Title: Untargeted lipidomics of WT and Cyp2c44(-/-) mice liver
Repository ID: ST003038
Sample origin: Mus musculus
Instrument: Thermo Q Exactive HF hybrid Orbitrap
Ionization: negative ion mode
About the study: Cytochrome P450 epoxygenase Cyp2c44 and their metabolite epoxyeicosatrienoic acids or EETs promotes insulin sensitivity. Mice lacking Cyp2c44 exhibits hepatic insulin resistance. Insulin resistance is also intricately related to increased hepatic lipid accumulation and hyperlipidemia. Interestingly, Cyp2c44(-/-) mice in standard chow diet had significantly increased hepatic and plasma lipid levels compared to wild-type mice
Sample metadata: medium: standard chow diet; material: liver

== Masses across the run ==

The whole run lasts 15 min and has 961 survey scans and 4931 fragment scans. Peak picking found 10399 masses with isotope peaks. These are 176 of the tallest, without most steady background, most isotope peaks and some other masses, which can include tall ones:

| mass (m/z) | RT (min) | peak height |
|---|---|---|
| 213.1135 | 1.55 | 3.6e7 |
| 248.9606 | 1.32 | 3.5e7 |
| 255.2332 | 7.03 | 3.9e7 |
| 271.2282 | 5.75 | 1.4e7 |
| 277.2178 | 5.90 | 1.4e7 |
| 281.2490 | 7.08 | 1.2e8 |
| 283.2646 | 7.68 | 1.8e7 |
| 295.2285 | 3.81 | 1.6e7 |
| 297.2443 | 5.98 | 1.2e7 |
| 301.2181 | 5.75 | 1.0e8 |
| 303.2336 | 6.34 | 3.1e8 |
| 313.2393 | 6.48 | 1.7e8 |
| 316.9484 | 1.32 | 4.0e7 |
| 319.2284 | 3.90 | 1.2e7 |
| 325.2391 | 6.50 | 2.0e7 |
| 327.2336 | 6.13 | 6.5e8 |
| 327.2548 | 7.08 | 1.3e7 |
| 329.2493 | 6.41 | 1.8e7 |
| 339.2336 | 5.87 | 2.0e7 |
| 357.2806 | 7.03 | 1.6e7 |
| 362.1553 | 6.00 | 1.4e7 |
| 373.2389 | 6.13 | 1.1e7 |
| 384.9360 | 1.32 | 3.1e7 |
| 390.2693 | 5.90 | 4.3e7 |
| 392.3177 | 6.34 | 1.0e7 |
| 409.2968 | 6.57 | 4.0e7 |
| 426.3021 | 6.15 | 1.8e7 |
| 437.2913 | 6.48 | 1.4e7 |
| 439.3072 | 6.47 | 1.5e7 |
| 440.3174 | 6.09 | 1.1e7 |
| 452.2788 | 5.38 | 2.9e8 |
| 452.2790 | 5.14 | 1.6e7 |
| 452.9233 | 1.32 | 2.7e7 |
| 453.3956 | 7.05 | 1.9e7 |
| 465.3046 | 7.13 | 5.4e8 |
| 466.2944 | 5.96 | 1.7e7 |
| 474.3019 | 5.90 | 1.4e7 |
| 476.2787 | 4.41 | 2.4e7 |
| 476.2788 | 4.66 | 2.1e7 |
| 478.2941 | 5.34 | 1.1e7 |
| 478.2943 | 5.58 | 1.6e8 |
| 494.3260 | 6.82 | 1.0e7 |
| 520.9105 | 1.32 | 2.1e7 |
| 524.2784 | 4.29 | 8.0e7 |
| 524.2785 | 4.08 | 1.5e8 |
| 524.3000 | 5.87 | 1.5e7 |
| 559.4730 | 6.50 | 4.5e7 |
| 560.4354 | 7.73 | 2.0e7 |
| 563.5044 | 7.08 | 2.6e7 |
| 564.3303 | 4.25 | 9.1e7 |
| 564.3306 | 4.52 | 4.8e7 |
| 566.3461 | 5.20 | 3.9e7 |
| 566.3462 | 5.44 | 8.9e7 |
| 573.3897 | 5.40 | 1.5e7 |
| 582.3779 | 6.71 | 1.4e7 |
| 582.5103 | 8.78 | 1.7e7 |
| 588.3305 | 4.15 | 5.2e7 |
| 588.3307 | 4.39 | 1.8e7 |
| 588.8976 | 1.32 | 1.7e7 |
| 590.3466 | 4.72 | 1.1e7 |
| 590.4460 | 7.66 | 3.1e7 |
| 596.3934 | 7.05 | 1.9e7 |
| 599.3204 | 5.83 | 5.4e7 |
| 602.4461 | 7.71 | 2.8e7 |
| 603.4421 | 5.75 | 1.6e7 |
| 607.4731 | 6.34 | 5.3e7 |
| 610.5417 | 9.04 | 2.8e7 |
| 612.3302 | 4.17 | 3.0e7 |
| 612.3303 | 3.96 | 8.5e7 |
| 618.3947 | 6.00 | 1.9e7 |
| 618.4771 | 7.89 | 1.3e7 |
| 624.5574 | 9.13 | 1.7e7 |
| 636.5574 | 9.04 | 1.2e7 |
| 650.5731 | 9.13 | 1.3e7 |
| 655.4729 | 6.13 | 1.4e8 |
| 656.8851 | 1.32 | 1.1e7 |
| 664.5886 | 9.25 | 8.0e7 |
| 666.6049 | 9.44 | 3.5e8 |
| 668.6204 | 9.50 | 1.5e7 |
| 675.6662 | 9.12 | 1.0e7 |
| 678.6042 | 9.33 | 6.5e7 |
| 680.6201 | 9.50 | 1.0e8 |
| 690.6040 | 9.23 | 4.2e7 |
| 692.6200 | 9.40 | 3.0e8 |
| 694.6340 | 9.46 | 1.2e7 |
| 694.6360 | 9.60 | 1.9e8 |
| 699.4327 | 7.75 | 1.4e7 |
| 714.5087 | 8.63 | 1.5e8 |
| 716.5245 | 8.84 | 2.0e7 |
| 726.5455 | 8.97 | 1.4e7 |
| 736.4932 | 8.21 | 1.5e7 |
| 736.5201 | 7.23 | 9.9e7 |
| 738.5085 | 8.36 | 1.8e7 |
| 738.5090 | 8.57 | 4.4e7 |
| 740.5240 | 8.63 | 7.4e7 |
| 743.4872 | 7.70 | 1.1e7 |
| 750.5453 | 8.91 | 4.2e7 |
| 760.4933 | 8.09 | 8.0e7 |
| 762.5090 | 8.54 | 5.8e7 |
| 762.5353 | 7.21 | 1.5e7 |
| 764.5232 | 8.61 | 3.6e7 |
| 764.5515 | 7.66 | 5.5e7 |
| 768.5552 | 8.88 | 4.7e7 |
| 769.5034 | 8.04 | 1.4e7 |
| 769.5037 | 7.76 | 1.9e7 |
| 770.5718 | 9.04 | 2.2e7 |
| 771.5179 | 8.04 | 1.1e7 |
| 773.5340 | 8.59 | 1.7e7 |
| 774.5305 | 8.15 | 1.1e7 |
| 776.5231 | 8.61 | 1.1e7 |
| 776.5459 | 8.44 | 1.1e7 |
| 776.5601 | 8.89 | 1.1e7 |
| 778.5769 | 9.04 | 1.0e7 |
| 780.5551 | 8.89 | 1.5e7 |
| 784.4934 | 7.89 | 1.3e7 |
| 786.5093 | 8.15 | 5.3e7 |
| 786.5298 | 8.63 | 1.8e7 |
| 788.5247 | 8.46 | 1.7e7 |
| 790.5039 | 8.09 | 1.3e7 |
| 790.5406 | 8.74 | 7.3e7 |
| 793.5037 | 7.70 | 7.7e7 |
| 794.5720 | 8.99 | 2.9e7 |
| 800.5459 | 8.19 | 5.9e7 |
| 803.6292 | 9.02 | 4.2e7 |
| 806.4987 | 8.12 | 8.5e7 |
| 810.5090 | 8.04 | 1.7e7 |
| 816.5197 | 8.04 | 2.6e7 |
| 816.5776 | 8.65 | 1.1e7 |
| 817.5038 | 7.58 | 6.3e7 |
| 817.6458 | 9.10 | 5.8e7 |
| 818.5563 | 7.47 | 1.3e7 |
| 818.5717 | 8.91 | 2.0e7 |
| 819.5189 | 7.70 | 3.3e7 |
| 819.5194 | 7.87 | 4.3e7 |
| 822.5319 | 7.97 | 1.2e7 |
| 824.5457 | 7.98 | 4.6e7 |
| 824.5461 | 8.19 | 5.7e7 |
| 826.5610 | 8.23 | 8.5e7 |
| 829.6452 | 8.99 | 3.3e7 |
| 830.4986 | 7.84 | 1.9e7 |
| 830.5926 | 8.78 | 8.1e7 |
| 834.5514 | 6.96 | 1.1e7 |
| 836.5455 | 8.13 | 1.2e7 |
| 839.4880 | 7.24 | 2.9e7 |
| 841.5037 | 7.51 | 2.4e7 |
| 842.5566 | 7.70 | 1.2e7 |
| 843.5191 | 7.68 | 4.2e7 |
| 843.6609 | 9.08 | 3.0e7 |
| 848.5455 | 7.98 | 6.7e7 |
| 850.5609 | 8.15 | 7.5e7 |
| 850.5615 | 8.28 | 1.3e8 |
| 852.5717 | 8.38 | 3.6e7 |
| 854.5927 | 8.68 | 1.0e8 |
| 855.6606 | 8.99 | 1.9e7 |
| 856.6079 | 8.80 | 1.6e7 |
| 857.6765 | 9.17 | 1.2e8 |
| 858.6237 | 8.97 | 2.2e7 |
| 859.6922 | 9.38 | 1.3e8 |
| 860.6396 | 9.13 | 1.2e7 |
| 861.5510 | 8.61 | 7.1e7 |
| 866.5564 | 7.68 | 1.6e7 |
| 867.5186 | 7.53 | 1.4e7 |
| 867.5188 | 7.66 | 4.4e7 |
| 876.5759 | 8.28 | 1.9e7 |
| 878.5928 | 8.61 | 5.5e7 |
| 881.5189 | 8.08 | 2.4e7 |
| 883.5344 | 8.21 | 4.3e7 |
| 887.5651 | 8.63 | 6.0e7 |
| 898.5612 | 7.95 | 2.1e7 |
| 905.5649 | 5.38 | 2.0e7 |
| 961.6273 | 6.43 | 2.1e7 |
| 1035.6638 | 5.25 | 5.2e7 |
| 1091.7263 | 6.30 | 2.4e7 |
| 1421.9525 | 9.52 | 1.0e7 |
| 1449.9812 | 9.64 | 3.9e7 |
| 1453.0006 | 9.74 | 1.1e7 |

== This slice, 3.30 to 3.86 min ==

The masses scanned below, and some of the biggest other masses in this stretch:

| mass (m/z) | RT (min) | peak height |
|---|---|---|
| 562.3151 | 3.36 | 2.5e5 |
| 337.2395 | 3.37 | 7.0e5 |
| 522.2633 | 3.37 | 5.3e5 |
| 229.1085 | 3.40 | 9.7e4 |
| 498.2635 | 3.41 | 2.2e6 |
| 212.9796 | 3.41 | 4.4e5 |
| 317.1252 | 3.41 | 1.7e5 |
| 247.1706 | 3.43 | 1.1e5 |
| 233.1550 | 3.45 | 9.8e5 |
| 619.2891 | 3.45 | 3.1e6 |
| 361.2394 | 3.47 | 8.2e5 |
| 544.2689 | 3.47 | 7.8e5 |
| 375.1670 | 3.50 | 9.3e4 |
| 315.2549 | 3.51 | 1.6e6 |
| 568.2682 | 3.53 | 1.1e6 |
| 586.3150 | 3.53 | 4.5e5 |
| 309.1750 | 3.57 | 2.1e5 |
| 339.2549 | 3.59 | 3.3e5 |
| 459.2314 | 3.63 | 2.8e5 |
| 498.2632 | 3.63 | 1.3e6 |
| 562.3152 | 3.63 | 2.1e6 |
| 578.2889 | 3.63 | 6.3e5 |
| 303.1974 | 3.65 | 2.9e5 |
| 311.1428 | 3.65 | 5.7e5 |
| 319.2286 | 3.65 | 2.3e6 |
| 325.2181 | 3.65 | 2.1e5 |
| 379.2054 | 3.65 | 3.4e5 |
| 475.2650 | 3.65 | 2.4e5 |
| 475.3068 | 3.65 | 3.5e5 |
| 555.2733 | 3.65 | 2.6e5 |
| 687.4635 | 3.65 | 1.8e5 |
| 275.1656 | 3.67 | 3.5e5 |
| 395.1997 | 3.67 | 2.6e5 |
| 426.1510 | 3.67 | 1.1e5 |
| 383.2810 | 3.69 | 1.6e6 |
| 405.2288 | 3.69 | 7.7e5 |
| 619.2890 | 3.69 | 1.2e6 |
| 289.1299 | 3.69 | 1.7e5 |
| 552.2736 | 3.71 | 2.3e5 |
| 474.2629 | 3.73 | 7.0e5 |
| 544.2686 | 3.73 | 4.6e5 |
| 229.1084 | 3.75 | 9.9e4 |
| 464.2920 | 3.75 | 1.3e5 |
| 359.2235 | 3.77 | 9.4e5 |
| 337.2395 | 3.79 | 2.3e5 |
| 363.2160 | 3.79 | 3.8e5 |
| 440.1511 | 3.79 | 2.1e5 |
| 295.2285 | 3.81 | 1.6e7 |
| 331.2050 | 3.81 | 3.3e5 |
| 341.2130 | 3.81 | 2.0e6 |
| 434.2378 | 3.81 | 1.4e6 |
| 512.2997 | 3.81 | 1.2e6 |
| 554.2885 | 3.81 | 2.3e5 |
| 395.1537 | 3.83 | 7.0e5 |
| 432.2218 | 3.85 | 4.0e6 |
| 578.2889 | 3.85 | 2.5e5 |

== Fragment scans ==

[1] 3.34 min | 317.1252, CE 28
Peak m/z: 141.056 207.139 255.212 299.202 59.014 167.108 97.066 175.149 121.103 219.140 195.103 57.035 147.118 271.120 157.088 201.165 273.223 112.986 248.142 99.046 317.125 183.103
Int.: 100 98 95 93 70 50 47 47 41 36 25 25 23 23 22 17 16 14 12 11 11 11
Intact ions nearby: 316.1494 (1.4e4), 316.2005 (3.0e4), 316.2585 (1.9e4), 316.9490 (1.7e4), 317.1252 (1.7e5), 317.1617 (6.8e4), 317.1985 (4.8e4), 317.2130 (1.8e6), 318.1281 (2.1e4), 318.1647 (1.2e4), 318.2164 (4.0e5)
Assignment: Low-mass fragments fit 157.088 C8H13O3-, 141.056 C7H9O3-, 121.103 C9H13-, 99.046 C5H7O2-, 97.066 C6H9O-, 59.014 C2H3O2-, 57.035 C3H5O-. The spectrum may be mixed.

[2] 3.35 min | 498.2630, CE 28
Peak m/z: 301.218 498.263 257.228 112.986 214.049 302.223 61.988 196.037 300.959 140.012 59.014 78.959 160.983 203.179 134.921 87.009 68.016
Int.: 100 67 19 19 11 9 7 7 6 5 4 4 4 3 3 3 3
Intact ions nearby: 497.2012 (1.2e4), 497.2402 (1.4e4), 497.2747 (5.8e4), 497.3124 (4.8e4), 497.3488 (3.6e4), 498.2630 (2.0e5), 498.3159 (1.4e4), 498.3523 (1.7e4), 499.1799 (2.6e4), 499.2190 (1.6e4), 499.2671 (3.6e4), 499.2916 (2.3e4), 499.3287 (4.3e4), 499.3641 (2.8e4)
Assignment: Fragments are those of a lysophosphatidylethanolamine. Mass fits LPE 20:5, C25H42NO7P, as [M-H]-. The chain is known only by its carbons and double bonds.
Assigned peaks:
- m/z 498.263 C25H41NO7P- (precursor)
- m/z 301.218 C20H29O2-
- m/z 257.228 C19H29-
- m/z 214.049 C5H13NO6P-
- m/z 196.037 C5H11NO5P-
- m/z 140.012 C2H7NO4P-
- m/z 59.014 C2H3O2-

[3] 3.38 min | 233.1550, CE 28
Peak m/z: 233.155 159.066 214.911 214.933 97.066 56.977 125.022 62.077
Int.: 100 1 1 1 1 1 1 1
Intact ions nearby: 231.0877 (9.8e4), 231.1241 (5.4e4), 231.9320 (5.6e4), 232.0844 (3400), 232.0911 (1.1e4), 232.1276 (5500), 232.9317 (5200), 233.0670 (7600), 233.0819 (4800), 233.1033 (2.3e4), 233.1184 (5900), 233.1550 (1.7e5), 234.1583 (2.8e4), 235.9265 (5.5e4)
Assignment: Best ion formula, uncertain: C15H21O2-.

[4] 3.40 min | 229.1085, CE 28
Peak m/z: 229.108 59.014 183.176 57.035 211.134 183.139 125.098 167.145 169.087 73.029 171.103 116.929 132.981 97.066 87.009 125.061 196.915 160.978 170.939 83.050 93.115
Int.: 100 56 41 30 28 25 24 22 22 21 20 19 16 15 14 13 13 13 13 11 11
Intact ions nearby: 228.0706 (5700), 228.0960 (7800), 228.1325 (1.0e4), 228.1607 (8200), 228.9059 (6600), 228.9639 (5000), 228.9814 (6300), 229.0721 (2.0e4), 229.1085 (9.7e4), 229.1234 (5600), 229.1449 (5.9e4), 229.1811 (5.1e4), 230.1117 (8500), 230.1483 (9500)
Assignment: Ion formula C11H17O5-; adduct and structure open.
Assigned peaks:
- m/z 229.108 C11H17O5- (precursor)
- m/z 171.103 C9H15O3- loss of C2H2O2
- m/z 169.087 C9H13O3- loss of C2H4O2
- m/z 125.098 C8H13O-
- m/z 125.061 C7H9O2-
- m/z 97.066 C6H9O-
- m/z 87.009 C3H3O3-
- m/z 83.050 C5H7O-
- m/z 73.029 C3H5O2-
- m/z 59.014 C2H3O2-
- m/z 57.035 C3H5O-

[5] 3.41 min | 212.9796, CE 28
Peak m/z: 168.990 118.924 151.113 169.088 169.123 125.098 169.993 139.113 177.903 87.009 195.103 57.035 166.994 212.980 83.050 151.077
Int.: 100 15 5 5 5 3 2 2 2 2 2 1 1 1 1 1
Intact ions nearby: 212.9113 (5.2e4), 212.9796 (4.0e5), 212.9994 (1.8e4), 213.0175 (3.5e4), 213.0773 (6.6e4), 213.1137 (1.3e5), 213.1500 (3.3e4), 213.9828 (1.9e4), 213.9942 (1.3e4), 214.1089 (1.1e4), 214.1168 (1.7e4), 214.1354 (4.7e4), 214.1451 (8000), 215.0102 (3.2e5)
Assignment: Likely PFBA, O=C(O)C(F)(F)C(F)(F)C(F)(F)F or a close isomer (C4HF7O2, [M-H]-). Class: Alkyl halides.
Assigned peaks:
- m/z 212.980 C4F7O2- (precursor)
- m/z 168.990 C3F7- loss of CO2
Candidates for C4HF7O2 [M-H]-, with the chance of each:
- PFBA, O=C(O)C(F)(F)C(F)(F)C(F)(F)F: 48%
- none of these: 52%

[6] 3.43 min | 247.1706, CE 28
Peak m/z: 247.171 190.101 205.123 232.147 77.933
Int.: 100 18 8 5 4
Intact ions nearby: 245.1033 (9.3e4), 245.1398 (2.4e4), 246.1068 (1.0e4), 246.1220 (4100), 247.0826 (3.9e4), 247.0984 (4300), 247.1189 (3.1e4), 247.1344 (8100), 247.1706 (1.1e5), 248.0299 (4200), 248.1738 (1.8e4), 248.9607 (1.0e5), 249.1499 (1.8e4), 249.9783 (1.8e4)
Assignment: Likely formula C16H24O2 ([M-H]-, ion C16H23O2-).
Assigned peaks:
- m/z 247.171 C16H23O2- (precursor)
- m/z 232.147 C15H20O2-•
- m/z 205.123 C13H17O2- loss of C3H6
- m/z 190.101 C12H14O2-•

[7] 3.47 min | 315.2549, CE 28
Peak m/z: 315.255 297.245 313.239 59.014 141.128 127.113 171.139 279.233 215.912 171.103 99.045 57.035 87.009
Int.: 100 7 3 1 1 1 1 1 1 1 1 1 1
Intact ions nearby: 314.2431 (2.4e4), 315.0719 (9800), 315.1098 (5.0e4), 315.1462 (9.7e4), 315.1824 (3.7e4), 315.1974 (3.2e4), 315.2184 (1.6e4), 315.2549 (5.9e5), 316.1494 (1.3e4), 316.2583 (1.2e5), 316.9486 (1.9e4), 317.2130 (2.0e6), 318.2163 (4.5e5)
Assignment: Level 3: C18H36O4 | [M-H]- | 9,10-Dihydroxystearic acid or isomer | CCCCCCCCC(O)C(O)CCCCCCCC(=O)O Chain, branch and double-bond positions are not determined. (Lipids and lipid-like molecules > Fatty Acyls).
Assigned peaks:
- m/z 315.255 C18H35O4- (precursor)
- m/z 297.245 C18H33O3- loss of H2O
- m/z 279.233 C18H31O2- loss of 2 H2O
- m/z 171.139 C10H19O2-
- m/z 171.103 C9H15O3-
- m/z 141.128 C9H17O-
- m/z 127.113 C8H15O-

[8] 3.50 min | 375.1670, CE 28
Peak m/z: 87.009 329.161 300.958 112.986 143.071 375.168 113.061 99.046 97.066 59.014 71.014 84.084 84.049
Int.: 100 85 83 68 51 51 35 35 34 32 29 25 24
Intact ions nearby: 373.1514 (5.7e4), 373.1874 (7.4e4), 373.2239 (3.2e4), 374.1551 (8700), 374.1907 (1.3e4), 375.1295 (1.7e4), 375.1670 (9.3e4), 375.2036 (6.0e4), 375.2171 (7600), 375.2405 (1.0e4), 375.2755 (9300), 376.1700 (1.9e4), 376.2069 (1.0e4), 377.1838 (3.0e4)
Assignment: Best ion formula, uncertain: C17H27O9-. The call may need more than this one scan. The spectrum may be mixed.
Assigned peaks:
- m/z 375.168 C17H27O9- (precursor)
- m/z 329.161 C16H25O7- loss of CH2O2
- m/z 143.071 C7H11O3-
- m/z 113.061 C6H9O2-
- m/z 99.046 C5H7O2-
- m/z 97.066 C6H9O-
- m/z 87.009 C3H3O3-
- m/z 71.014 C3H3O2-
- m/z 59.014 C2H3O2-

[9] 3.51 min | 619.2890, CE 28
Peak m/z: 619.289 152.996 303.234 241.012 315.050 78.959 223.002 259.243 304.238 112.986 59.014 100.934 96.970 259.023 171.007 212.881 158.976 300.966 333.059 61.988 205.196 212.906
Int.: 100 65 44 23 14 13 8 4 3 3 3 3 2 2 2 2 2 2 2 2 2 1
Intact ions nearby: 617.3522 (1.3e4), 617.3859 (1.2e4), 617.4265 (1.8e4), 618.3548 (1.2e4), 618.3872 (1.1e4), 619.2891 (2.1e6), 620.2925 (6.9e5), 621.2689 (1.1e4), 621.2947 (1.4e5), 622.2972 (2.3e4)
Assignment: Fragments are those of a lysophosphatidylinositol. Mass fits LPI 20:4, C29H49O12P, as [M-H]-.
Assigned peaks:
- m/z 619.289 C29H48O12P- (precursor)
- m/z 315.050 C9H16O10P-
- m/z 303.234 C20H31O2-
- m/z 259.243 C19H31-
- m/z 241.012 C6H10O8P-
- m/z 223.002 C6H8O7P-
- m/z 152.996 C3H6O5P-
- m/z 78.959 O3P-
- m/z 59.014 C2H3O2-

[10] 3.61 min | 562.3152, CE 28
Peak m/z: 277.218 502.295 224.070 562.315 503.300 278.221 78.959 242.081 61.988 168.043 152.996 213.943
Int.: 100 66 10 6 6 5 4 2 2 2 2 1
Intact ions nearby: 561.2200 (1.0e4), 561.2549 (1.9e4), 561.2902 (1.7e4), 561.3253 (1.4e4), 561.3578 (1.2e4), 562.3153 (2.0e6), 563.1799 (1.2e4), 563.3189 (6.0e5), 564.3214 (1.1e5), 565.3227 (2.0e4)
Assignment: Level 3: LPC 18:3 | C26H48NO7P | [M+HCOO]-.
Assigned peaks:
- m/z 562.315 C27H49NO9P- (precursor)
- m/z 502.295 C25H45NO7P- loss of C2H4O2
- m/z 277.218 C18H29O2-
- m/z 224.070 C7H15NO5P-

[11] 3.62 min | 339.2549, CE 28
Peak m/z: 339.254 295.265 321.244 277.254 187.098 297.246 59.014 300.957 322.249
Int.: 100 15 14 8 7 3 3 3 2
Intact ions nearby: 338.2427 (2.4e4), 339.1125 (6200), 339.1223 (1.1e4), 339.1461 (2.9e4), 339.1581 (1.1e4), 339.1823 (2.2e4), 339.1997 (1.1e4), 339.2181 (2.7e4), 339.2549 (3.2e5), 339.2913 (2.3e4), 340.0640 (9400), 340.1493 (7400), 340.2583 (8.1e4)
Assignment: Likely formula C20H36O4 ([M-H]-, ion C20H35O4-). Class: Fatty Acyls.
Assigned peaks:
- m/z 339.254 C20H35O4- (precursor)
- m/z 321.244 C20H33O3- loss of H2O
- m/z 295.265 C19H35O2- loss of CO2
- m/z 277.254 C19H33O- loss of CH2O3
- m/z 187.098 C9H15O4-
- m/z 59.014 C2H3O2-

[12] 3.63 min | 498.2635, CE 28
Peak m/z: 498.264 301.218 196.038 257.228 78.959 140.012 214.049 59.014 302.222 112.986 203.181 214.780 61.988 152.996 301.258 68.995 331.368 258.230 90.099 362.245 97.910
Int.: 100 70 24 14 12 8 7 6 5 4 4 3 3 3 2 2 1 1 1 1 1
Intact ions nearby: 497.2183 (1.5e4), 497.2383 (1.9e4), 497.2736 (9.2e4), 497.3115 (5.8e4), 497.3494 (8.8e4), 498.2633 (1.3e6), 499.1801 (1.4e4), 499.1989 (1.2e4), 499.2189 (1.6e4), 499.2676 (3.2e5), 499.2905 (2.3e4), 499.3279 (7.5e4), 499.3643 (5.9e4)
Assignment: Lipid: LPE 20:5 (C25H42NO7P, [M-H]-). The chain is known only by its carbons and double bonds.
Assigned peaks:
- m/z 498.264 C25H41NO7P- (precursor)
- m/z 301.218 C20H29O2-
- m/z 257.228 C19H29-
- m/z 214.049 C5H13NO6P-
- m/z 203.181 C15H23-
- m/z 196.038 C5H11NO5P-
- m/z 140.012 C2H7NO4P-
- m/z 78.959 O3P-
- m/z 59.014 C2H3O2-

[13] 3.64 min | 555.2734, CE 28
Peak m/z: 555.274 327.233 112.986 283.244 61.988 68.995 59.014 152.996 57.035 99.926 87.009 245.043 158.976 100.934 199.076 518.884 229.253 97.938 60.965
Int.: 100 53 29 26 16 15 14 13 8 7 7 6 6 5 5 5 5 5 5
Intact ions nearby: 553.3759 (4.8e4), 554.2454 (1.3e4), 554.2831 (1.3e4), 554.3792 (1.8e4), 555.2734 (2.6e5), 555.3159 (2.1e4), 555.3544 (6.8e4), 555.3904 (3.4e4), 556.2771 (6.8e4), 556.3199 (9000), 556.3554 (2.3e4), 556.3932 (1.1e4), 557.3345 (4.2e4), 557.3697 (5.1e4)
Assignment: LPG 22:6, C28H45O9P, [M-H]-; lysophosphatidylglycerol by its class-specific fragments.
Assigned peaks:
- m/z 555.274 C28H44O9P- (precursor)
- m/z 327.233 C22H31O2-
- m/z 283.244 C21H31-
- m/z 245.043 C6H14O8P-
- m/z 199.076 C13H11O2-
- m/z 152.996 C3H6O5P-
- m/z 87.009 C3H3O3-
- m/z 59.014 C2H3O2-
- m/z 57.035 C3H5O-

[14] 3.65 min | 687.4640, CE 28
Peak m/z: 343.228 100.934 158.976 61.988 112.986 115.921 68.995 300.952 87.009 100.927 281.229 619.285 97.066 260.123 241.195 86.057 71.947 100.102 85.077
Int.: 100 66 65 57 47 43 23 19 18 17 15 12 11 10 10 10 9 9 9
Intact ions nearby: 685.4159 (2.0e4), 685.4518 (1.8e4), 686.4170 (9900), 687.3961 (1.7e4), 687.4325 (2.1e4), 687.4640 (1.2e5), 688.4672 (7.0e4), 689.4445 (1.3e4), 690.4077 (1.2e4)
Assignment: The ion at 343.228 would be the monomer if this is a proton-bound dimer. Low-mass fragments fit 97.066 C6H9O-, 87.009 C3H3O3-, 85.077 C4H9N2-.

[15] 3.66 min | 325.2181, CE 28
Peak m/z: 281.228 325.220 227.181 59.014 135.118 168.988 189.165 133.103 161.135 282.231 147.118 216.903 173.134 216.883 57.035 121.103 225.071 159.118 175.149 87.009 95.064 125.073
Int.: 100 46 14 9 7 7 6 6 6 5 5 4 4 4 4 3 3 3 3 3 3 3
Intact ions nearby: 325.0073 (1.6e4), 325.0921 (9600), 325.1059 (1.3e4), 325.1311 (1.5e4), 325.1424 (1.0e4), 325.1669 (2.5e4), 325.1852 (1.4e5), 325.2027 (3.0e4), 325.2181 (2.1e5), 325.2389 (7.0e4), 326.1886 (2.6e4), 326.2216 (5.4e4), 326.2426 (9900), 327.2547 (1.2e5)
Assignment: Ion formula C22H29O2-; adduct and structure open. May be an in-source fragment.
Assigned peaks:
- m/z 325.220 C22H29O2- (precursor)
- m/z 281.228 C21H29- loss of CO2
- m/z 227.181 C17H23- loss of C5H6O2
- m/z 189.165 C14H21-
- m/z 161.135 C12H17-
- m/z 147.118 C11H15-
- m/z 135.118 C10H15-
- m/z 133.103 C10H13-
- m/z 59.014 C2H3O2-

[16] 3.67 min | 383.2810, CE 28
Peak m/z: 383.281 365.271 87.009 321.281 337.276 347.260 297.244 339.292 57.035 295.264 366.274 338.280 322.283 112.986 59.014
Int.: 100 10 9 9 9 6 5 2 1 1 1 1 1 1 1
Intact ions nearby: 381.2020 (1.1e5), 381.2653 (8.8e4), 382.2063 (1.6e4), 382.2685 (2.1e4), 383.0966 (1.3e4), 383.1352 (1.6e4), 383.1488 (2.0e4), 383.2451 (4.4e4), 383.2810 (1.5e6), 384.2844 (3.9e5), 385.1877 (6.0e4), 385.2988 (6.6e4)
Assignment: Ion formula C22H39O5-; adduct and structure open. Class: Fatty Acyls.
Assigned peaks:
- m/z 383.281 C22H39O5- (precursor)
- m/z 365.271 C22H37O4- loss of H2O
- m/z 347.260 C22H35O3- loss of 2 H2O
- m/z 339.292 C21H39O3- loss of CO2
- m/z 337.276 C21H37O3- loss of CH2O2
- m/z 321.281 C21H37O2- loss of CH2O3
- m/z 297.244 C18H33O3- loss of C4H6O2
- m/z 295.264 C19H35O2- loss of C3H4O3
- m/z 87.009 C3H3O3-
- m/z 59.014 C2H3O2-
- m/z 57.035 C3H5O-

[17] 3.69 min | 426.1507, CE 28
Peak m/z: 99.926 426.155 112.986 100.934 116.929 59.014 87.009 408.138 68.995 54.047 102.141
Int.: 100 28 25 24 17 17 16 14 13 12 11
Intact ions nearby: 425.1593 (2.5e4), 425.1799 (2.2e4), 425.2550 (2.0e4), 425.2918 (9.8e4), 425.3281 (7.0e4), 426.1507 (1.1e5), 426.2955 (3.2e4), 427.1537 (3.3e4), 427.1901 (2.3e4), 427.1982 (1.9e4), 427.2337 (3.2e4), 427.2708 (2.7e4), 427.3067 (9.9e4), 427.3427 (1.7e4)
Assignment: Low-mass fragments fit 87.009 C3H3O3-, 59.014 C2H3O2-.

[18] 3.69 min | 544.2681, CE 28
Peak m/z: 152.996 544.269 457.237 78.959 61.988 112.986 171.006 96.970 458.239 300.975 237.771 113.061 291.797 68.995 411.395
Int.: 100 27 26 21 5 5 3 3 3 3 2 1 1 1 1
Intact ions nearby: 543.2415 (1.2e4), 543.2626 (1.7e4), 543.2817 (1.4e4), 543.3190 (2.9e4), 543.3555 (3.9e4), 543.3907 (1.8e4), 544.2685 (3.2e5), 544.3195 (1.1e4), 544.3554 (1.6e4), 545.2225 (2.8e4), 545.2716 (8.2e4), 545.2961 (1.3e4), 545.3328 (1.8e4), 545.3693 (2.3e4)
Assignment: Ion formula C26H43NO9P-; adduct and structure open. Class: Glycerophospholipids.
Assigned peaks:
- m/z 544.269 C26H43NO9P- (precursor)
- m/z 457.237 C23H38O7P- loss of C3H5NO2
- m/z 152.996 C3H6O5P-
- m/z 78.959 O3P-

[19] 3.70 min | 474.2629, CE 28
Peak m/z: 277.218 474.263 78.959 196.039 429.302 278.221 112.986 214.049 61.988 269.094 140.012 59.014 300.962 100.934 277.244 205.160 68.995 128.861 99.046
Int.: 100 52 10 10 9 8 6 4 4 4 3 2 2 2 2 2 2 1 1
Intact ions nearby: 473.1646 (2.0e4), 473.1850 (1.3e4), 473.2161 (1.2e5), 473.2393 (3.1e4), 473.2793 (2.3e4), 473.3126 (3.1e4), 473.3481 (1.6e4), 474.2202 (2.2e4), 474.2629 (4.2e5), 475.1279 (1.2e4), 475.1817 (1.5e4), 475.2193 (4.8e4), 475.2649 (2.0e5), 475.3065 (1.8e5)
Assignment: Lipid: LPE 18:3 (C23H42NO7P, [M-H]-).
Assigned peaks:
- m/z 474.263 C23H41NO7P- (precursor)
- m/z 277.218 C18H29O2-
- m/z 196.039 C5H11NO5P-
- m/z 78.959 O3P-

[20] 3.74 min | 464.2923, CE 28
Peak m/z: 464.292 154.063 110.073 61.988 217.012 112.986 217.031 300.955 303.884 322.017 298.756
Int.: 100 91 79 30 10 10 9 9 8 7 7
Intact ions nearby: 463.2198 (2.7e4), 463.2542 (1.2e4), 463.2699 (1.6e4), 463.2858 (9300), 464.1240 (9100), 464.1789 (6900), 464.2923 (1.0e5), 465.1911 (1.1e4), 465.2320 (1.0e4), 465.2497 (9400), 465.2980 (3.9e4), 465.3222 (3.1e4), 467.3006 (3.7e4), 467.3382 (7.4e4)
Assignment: Ion formula C28H38N3O3-; adduct and structure open. Class: Carboxylic acids and derivatives.
Assigned peaks:
- m/z 464.292 C28H38N3O3- (precursor)
- m/z 154.063 C6H8N3O2-
- m/z 110.073 C5H8N3-

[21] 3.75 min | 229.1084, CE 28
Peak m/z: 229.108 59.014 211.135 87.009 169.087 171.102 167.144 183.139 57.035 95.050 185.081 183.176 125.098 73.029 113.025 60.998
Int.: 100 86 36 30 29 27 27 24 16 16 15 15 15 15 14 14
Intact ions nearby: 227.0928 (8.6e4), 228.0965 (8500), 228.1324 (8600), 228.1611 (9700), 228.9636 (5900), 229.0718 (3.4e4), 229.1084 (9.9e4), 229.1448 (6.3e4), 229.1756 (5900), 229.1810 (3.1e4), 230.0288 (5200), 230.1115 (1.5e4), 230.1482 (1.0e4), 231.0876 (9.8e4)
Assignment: Ion formula C11H17O5-; adduct and structure open.
Assigned peaks:
- m/z 229.108 C11H17O5- (precursor)
- m/z 171.102 C9H15O3- loss of C2H2O2
- m/z 169.087 C9H13O3- loss of C2H4O2
- m/z 125.098 C8H13O-
- m/z 113.025 C5H5O3-
- m/z 95.050 C6H7O-
- m/z 87.009 C3H3O3-
- m/z 73.029 C3H5O2-
- m/z 59.014 C2H3O2-
- m/z 57.035 C3H5O-

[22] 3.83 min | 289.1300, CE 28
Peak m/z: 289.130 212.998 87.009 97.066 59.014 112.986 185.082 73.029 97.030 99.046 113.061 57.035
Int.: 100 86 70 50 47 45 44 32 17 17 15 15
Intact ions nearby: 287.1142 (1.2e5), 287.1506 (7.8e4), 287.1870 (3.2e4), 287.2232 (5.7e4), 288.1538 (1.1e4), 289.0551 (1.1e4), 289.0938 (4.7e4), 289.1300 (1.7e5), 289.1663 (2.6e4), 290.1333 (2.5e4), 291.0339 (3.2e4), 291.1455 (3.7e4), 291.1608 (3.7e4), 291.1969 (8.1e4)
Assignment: Best ion formula, uncertain: C13H21O7-. This scan alone may not settle the call.
Assigned peaks:
- m/z 289.130 C13H21O7- (precursor)
- m/z 185.082 C9H13O4-
- m/z 113.061 C6H9O2-
- m/z 99.046 C5H7O2-
- m/z 97.066 C6H9O-
- m/z 97.030 C5H5O2-
- m/z 87.009 C3H3O3-
- m/z 73.029 C3H5O2-
- m/z 59.014 C2H3O2-
- m/z 57.035 C3H5O-

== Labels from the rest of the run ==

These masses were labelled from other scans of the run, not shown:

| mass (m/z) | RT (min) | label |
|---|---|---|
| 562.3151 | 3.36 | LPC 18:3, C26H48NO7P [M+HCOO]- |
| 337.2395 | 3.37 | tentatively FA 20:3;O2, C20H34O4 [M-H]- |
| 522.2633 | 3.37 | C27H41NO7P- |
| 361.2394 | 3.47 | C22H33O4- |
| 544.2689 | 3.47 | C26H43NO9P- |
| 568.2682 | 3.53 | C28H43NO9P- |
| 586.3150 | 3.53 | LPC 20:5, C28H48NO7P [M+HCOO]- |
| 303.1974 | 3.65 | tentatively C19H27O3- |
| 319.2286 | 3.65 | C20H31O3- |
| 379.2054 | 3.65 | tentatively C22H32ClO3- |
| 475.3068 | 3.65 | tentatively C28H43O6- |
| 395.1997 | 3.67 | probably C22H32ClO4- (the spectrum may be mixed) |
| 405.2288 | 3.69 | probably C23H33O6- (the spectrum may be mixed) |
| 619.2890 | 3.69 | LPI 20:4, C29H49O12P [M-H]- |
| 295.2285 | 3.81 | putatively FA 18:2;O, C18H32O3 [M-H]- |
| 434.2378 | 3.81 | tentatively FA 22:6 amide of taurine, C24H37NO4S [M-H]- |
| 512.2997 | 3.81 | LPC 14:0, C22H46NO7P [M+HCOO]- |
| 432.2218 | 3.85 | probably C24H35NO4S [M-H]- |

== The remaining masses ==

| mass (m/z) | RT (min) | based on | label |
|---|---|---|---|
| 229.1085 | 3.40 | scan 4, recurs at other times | C11H17O5- (perhaps background, or a peak's tail) |
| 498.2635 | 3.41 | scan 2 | LPE 20:5, C25H42NO7P [M-H]- |
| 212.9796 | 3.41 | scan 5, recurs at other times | likely PFBA or an isomer, C4HF7O2 [M-H]-, usually a lab contaminant (perhaps background, or a peak's tail) |
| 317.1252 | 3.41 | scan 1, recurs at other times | not assigned (perhaps background, or a peak's tail) |
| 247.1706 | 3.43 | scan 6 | probably C16H24O2 [M-H]- |
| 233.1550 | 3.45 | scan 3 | tentatively C15H21O2- |
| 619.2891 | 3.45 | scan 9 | LPI 20:4, C29H49O12P [M-H]- |
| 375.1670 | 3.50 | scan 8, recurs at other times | tentatively C17H27O9- (the spectrum may be mixed) (perhaps background, or a peak's tail) |
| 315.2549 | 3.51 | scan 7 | tentatively 9,10-Dihydroxystearic acid or an isomer, C18H36O4 [M-H]- |
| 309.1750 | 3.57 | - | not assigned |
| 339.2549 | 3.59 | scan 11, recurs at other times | probably C20H36O4 [M-H]- (perhaps background, or a peak's tail) |
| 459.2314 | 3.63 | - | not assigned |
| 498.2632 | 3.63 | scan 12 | LPE 20:5, C25H42NO7P [M-H]- |
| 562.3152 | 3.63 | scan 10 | LPC 18:3, C26H48NO7P [M+HCOO]- |
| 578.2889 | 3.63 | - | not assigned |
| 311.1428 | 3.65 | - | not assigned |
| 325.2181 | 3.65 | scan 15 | C22H29O2- |
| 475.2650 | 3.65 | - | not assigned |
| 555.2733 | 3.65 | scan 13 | LPG 22:6, C28H45O9P [M-H]- |
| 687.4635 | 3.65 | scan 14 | not assigned |
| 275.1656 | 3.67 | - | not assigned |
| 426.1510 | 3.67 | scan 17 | not assigned |
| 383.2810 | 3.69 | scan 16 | C22H39O5- |
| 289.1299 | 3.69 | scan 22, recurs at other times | tentatively C13H21O7- (perhaps background, or a peak's tail) |
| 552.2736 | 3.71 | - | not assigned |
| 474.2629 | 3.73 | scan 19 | LPE 18:3, C23H42NO7P [M-H]- |
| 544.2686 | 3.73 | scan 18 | C26H43NO9P- |
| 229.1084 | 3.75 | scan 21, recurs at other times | C11H17O5- (perhaps background, or a peak's tail) |
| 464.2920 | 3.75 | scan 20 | C28H38N3O3- |
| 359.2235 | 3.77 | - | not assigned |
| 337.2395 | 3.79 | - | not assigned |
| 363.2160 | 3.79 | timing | probably [M-H+HCOONa]- of the molecule that gives 295.2285 (putatively FA 18:2;O) |
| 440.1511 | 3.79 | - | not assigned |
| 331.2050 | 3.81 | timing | probably [M+Cl]- of the molecule that gives 295.2285 (putatively FA 18:2;O) |
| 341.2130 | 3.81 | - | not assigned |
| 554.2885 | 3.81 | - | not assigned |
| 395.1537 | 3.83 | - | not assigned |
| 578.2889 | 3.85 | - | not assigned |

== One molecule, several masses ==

- At 3.81 min, 3 masses probably come from one molecule, putatively FA 18:2;O (C18H32O3): 295.2285 [M-H]-, 331.2050 [M+Cl]- and 363.2160 [M-H+HCOONa]-.